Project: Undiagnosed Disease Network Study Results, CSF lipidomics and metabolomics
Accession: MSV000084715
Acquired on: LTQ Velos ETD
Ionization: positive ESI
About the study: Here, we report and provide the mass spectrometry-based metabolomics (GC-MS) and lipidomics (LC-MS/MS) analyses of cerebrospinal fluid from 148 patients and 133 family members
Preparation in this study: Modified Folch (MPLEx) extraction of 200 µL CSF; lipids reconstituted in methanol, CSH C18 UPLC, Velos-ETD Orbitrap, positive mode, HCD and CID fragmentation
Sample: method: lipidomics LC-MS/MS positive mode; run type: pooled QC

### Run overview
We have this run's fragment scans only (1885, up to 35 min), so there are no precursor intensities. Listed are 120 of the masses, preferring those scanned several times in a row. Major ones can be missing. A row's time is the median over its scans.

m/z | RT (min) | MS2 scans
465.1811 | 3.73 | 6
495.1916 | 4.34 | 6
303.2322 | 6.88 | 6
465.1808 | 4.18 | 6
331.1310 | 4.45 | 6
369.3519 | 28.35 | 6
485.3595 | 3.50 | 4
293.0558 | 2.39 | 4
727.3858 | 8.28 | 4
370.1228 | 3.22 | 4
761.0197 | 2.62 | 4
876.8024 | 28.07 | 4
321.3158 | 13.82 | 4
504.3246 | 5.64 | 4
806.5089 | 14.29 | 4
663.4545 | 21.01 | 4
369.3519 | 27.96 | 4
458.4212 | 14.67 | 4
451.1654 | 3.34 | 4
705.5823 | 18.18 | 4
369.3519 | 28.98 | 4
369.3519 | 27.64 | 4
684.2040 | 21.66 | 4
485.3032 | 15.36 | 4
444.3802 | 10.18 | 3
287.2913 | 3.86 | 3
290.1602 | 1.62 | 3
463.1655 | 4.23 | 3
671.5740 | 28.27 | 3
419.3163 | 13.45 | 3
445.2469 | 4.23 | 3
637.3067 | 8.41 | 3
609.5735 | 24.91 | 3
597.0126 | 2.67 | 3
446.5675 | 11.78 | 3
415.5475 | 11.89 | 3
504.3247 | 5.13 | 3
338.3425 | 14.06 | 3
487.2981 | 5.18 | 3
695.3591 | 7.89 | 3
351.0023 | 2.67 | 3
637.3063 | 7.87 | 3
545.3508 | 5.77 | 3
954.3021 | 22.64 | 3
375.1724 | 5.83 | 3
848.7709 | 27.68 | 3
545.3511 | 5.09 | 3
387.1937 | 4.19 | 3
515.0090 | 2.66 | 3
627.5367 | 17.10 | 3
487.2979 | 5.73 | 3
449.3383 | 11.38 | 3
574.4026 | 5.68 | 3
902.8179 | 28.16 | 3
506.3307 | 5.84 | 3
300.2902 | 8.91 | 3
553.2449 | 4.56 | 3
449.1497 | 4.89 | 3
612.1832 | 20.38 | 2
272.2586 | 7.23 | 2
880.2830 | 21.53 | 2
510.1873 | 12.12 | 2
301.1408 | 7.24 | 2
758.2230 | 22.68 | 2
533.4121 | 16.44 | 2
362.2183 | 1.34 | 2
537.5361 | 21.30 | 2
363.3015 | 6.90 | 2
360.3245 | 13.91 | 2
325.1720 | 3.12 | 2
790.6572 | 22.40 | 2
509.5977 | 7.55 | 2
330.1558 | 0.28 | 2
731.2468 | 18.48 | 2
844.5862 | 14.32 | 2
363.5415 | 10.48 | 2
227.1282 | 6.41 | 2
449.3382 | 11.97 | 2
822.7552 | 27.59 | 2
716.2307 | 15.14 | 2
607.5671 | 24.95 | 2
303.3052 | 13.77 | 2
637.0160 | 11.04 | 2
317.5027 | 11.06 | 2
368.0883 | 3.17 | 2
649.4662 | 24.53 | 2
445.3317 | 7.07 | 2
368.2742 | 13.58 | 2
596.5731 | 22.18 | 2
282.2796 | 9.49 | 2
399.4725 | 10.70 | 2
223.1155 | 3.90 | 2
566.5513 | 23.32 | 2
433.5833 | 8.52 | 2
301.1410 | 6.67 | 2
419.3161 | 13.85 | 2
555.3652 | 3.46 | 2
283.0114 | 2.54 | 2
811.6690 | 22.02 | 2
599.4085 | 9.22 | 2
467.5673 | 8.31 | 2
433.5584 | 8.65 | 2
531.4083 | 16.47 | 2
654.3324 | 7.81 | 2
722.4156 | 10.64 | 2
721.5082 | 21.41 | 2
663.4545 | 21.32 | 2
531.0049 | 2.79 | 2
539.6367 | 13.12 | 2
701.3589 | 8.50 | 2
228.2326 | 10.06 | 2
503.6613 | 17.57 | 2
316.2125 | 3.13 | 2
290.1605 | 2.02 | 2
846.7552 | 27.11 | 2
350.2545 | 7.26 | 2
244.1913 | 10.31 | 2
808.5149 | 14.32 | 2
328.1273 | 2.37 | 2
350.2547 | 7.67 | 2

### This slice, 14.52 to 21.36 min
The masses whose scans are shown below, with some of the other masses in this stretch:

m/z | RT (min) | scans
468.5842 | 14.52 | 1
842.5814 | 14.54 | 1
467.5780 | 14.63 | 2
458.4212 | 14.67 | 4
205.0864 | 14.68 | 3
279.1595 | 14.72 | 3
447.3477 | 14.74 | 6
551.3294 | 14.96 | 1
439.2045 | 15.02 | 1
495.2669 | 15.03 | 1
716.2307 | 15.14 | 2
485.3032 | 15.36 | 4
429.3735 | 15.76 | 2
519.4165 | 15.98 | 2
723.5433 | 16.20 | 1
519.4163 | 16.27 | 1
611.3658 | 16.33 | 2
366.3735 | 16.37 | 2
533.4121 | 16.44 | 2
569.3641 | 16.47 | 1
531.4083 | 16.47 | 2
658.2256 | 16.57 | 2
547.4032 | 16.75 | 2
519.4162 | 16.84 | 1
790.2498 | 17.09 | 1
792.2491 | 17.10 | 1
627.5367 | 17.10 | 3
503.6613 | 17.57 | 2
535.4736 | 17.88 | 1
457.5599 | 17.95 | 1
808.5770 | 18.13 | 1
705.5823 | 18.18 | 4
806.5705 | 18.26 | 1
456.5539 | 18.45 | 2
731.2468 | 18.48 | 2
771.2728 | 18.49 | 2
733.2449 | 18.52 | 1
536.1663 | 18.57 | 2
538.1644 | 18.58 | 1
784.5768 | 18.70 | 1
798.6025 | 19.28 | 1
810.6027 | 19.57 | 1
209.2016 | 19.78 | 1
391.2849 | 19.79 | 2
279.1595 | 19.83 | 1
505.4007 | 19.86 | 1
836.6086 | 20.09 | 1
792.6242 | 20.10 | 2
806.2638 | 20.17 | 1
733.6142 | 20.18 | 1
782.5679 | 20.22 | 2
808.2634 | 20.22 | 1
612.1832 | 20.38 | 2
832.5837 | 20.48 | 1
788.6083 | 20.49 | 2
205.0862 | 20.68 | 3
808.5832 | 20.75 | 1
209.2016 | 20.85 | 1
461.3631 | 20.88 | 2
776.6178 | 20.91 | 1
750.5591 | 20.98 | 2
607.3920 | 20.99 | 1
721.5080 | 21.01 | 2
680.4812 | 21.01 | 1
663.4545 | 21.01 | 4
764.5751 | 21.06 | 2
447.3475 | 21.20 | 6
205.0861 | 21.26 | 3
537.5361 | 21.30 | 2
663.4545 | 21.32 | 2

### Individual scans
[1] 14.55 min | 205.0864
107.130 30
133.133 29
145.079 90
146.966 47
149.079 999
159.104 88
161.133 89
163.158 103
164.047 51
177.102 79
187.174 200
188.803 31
Tentative composition C12H13O3+. This scan alone may not settle the call. Much of the strong signal is not assigned to this ion.

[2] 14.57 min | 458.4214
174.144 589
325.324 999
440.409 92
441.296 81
Ion formula C27H56NO4+; adduct and structure open. This scan alone may not settle the call.

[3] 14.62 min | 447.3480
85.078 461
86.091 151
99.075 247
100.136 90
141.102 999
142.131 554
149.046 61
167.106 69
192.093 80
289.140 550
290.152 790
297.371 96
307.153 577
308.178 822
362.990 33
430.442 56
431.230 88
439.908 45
Tentative composition C28H47O4+. This scan alone may not settle the call. Much of the strong signal is not assigned to this ion.

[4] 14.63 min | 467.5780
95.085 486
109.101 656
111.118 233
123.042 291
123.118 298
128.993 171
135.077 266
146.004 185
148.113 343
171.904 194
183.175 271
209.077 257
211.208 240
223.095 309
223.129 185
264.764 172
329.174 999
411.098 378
Low-mass fragments fit 148.113 C10H14N+, 123.118 C9H15+, 109.101 C8H13+, 95.085 C7H11+. Formula: undetermined. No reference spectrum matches.

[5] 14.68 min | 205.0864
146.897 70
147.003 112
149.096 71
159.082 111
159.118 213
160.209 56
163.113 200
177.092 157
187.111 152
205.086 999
Tentative composition C12H13O3+. This scan alone may not settle the call.

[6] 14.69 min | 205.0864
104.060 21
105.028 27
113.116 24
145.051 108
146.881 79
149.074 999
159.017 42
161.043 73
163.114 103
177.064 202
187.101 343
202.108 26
Tentative composition C12H13O3+. This scan alone may not settle the call. Much of the strong signal is not assigned to this ion.

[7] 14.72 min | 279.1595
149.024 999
Likely formula C16H22O4 ([M+H]+, ion C16H23O4+). Estimated probability 0.78. Class: Benzene and substituted derivatives.
Structure candidates for C16H22O4 [M+H]+, most likely first:
Dibutyl phthalate, CCCCOC(=O)c1ccccc1C(=O)OCCCC 30%
Diisobutyl phthalate, CC(C)COC(=O)c1ccccc1C(=O)OCC(C)C 8%
Octyl hydrogen phthalate, CCCCCCCCOC(=O)c1ccccc1C(=O)O 7%
none of these 55%
Peaks:
149.024 = C8H5O3+ (C8H18O lost)

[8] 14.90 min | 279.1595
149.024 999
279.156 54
Tentatively Dibutyl phthalate, CCCCOC(=O)c1ccccc1C(=O)OCCCC or a related isomer (C16H22O4, [M+H]+). Estimated probability 0.52. Class: Benzene and substituted derivatives.
Peaks:
149.024 = C8H5O3+ (C8H18O lost)

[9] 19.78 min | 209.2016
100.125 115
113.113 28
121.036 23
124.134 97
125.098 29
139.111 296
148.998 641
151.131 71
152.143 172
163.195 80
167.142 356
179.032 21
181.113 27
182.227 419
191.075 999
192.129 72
Ion formula C13H25N2+; adduct and structure open. This scan alone may not settle the call. Much of the strong signal is not assigned to this ion.

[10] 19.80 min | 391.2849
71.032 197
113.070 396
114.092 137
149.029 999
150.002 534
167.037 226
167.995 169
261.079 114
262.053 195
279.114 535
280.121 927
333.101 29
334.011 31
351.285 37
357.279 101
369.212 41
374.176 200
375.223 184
Tentative composition C24H39O4+. Much of the strong signal is not assigned to this ion.

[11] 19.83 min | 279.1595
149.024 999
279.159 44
Likely formula C16H22O4 ([M+H]+, ion C16H23O4+). Estimated probability 0.82. Class: Benzene and substituted derivatives.
Structure candidates for C16H22O4 [M+H]+, most likely first:
Dibutyl phthalate, CCCCOC(=O)c1ccccc1C(=O)OCCCC 35%
Diisobutyl phthalate, CC(C)COC(=O)c1ccccc1C(=O)OCC(C)C 7%
Octyl hydrogen phthalate, CCCCCCCCOC(=O)c1ccccc1C(=O)O 6%
none of these 52%
Peaks:
149.024 = C8H5O3+ (C8H18O lost)
279.159 = precursor

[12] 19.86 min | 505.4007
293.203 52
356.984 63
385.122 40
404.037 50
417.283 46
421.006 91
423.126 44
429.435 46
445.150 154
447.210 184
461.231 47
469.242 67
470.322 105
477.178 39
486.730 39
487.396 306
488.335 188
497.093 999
Tentative composition C30H53N2O4+. This scan alone may not settle the call. Much of the strong signal is not assigned to this ion.

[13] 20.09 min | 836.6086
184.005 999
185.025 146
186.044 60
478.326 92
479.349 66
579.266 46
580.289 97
Tentative composition C44H86NO13+. This scan alone may not settle the call.

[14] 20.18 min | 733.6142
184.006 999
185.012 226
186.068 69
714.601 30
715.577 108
Tentative composition C42H86O7P+. This scan alone may not settle the call.

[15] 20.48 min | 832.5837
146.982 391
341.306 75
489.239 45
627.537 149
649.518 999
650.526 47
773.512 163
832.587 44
A weak lead: PC 38:4, C46H84NO8P, [M+Na]+. Estimated probability 0.50.
Peaks:
146.982 = C2H5NaO4P+
341.306 = C21H41O3+
489.239 = C25H39NaO6P+
627.537 = C41H71O4+
650.526 = C37H74NNaO4P+ (C9H10O4 lost)
773.512 = C43H75NaO8P+ (C3H9N lost)
832.587 = precursor

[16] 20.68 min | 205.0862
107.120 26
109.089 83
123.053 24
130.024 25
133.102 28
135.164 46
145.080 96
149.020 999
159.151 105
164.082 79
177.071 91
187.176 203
Ion formula C12H13O3+; adduct and structure open. This scan alone may not settle the call. Much of the strong signal is not assigned to this ion.

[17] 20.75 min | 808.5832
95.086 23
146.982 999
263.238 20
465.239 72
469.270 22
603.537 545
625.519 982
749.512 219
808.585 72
Tentative composition C44H84NNaO8P+. Estimated probability 0.77. Class: Glycerophospholipids.
Peaks:
146.982 = C2H5NaO4P+
465.239 = C23H39NaO6P+
603.537 = C39H71O4+
749.512 = C41H75NaO8P+ (C3H9N lost)
808.585 = precursor

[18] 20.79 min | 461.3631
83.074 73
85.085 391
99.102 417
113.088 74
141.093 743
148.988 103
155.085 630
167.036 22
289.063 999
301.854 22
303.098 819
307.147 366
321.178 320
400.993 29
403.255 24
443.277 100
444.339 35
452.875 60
Ion formula C29H49O4+; adduct and structure open. This scan alone may not settle the call. Much of the strong signal is not assigned to this ion.

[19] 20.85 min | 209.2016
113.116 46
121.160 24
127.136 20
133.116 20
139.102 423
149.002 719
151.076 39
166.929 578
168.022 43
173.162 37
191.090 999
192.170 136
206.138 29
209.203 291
Ion formula C13H25N2+; adduct and structure open. This scan alone may not settle the call. Much of the strong signal is not assigned to this ion.

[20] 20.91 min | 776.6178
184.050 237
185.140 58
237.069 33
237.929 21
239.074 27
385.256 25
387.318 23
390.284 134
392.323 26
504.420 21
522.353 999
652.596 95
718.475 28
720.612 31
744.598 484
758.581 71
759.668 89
Ion formula C43H87NO8P+; adduct and structure open. This scan alone may not settle the call.

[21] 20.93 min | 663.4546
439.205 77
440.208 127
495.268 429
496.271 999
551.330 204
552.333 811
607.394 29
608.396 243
Tentatively Tris(2,4-di-tert-butylphenyl)phosphate, CC(C)(C)c1ccc(OP(=O)(Oc2ccc(C(C)(C)C)cc2C(C)(C)C)Oc2ccc(C(C)(C)C)cc2C(C)(C)C)c(C(C)(C)C)c1 (C42H63O4P, [M+H]+).

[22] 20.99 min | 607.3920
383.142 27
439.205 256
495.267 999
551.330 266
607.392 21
Likely formula C38H55O4P ([M+H]+, ion C38H56O4P+). Estimated probability 0.88. Class: Organic phosphoric acids and derivatives.
Structure candidates for C38H55O4P [M+H]+, most likely first:
CC(C)(C)c1ccc(OP(=O)(Oc2ccc(C(C)(C)C)cc2C(C)(C)C)Oc2ccc(C(C)(C)C)cc2C(C)(C)C)cc1 (in silico) 16%
(2-tert-butylphenyl) bis(2,4-ditert-butylphenyl) phosphate, CC(C)(C)c1ccc(OP(=O)(Oc2ccccc2C(C)(C)C)Oc2ccc(C(C)(C)C)cc2C(C)(C)C)c(C(C)(C)C)c1 4%
none of these 80%
Peaks:
439.205 = C26H32O4P+ (C12H24 lost)
495.267 = C30H40O4P+ (C8H16 lost)
551.330 = C34H48O4P+ (C4H8 lost)
607.392 = precursor

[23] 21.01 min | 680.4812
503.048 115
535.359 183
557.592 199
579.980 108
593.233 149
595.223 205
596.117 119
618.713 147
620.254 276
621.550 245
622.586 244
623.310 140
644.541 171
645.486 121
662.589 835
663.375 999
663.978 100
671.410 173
Tentative composition C42H67NO4P+. Another ion of the same compound would help confirm this.

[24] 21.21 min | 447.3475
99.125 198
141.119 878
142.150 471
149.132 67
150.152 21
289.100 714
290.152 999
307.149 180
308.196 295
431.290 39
Tentative composition C28H47O4+. Much of the strong signal is not assigned to this ion.

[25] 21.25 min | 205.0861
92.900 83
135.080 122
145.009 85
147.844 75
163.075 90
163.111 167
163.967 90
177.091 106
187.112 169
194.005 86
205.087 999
Tentative composition C12H13O3+.

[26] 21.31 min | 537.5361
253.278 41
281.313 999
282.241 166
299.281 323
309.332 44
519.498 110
Tentative composition C34H69N2O2+. This scan alone may not settle the call.

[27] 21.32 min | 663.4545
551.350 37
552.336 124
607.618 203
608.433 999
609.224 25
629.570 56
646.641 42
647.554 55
Ion formula C42H64O4P+; adduct and structure open. This scan alone may not settle the call.

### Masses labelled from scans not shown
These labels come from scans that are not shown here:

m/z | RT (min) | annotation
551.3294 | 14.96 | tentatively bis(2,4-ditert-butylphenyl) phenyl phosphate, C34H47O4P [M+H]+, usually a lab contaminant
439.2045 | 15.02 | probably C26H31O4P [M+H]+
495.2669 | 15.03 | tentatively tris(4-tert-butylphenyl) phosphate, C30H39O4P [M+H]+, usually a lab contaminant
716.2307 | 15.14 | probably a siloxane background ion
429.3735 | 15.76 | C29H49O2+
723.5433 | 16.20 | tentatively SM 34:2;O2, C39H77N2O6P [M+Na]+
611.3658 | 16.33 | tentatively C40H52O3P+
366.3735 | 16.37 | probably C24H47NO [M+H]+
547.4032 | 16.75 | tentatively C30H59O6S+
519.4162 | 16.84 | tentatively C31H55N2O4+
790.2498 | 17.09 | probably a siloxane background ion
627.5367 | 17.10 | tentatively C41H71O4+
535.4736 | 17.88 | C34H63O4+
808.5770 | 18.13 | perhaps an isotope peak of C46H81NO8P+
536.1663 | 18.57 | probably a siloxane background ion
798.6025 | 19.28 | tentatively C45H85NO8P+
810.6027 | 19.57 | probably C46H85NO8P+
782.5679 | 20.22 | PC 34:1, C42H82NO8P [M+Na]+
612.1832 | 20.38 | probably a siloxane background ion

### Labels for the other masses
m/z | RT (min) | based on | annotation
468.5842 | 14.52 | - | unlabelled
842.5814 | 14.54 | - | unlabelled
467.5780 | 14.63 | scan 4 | unlabelled
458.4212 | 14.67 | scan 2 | probably C27H56NO4+
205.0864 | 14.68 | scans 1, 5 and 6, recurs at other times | tentatively C12H13O3+ (the spectrum may be mixed) (perhaps background, or a peak's tail)
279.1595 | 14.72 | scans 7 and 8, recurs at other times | tentatively Dibutyl phthalate or an isomer, C16H22O4 [M+H]+, usually a lab contaminant (perhaps background, or a peak's tail)
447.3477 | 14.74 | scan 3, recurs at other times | tentatively C28H47O4+ (the spectrum may be mixed) (perhaps background, or a peak's tail)
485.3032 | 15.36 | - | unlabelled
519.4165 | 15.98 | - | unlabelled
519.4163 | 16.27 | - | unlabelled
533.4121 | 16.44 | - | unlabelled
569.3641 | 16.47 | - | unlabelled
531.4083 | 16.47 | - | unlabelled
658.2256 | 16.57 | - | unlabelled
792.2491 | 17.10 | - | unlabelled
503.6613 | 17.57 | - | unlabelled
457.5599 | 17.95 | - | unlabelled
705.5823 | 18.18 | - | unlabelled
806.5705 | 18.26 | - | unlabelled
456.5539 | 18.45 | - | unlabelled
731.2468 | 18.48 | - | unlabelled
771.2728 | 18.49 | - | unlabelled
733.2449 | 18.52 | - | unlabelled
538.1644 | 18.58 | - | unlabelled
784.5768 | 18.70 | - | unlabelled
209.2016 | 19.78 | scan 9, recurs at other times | probably C13H25N2+ (the spectrum may be mixed) (perhaps background, or a peak's tail)
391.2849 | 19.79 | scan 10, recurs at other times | tentatively C24H39O4+ (the spectrum may be mixed) (perhaps background, or a peak's tail)
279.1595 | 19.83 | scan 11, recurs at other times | probably C16H22O4 [M+H]+ (perhaps background, or a peak's tail)
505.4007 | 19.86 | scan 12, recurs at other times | tentatively C30H53N2O4+ (the spectrum may be mixed) (perhaps background, or a peak's tail)
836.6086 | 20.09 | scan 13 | tentatively C44H86NO13+
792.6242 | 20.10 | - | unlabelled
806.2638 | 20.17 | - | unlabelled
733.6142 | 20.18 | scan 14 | tentatively C42H86O7P+
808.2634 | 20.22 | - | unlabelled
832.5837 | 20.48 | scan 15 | tentatively PC 38:4, C46H84NO8P [M+Na]+
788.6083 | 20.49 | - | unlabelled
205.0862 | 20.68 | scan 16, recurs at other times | probably C12H13O3+ (the spectrum may be mixed) (perhaps background, or a peak's tail)
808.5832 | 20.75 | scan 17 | tentatively C44H84NNaO8P+
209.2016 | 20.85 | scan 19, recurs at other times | probably C13H25N2+ (the spectrum may be mixed) (perhaps background, or a peak's tail)
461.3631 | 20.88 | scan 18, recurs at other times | probably C29H49O4+ (the spectrum may be mixed) (perhaps background, or a peak's tail)
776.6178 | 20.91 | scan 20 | probably C43H87NO8P+
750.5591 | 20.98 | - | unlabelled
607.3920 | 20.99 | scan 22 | probably C38H55O4P [M+H]+
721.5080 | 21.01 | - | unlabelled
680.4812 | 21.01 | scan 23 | tentatively C42H67NO4P+
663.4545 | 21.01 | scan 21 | tentatively Tris(2,4-di-tert-butylphenyl)phosphate, C42H63O4P [M+H]+, usually a lab contaminant
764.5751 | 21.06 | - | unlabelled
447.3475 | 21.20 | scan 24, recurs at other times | tentatively C28H47O4+ (the spectrum may be mixed) (perhaps background, or a peak's tail)
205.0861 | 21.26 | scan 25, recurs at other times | tentatively C12H13O3+ (perhaps background, or a peak's tail)
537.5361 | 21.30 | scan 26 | tentatively C34H69N2O2+
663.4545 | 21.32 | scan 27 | probably C42H64O4P+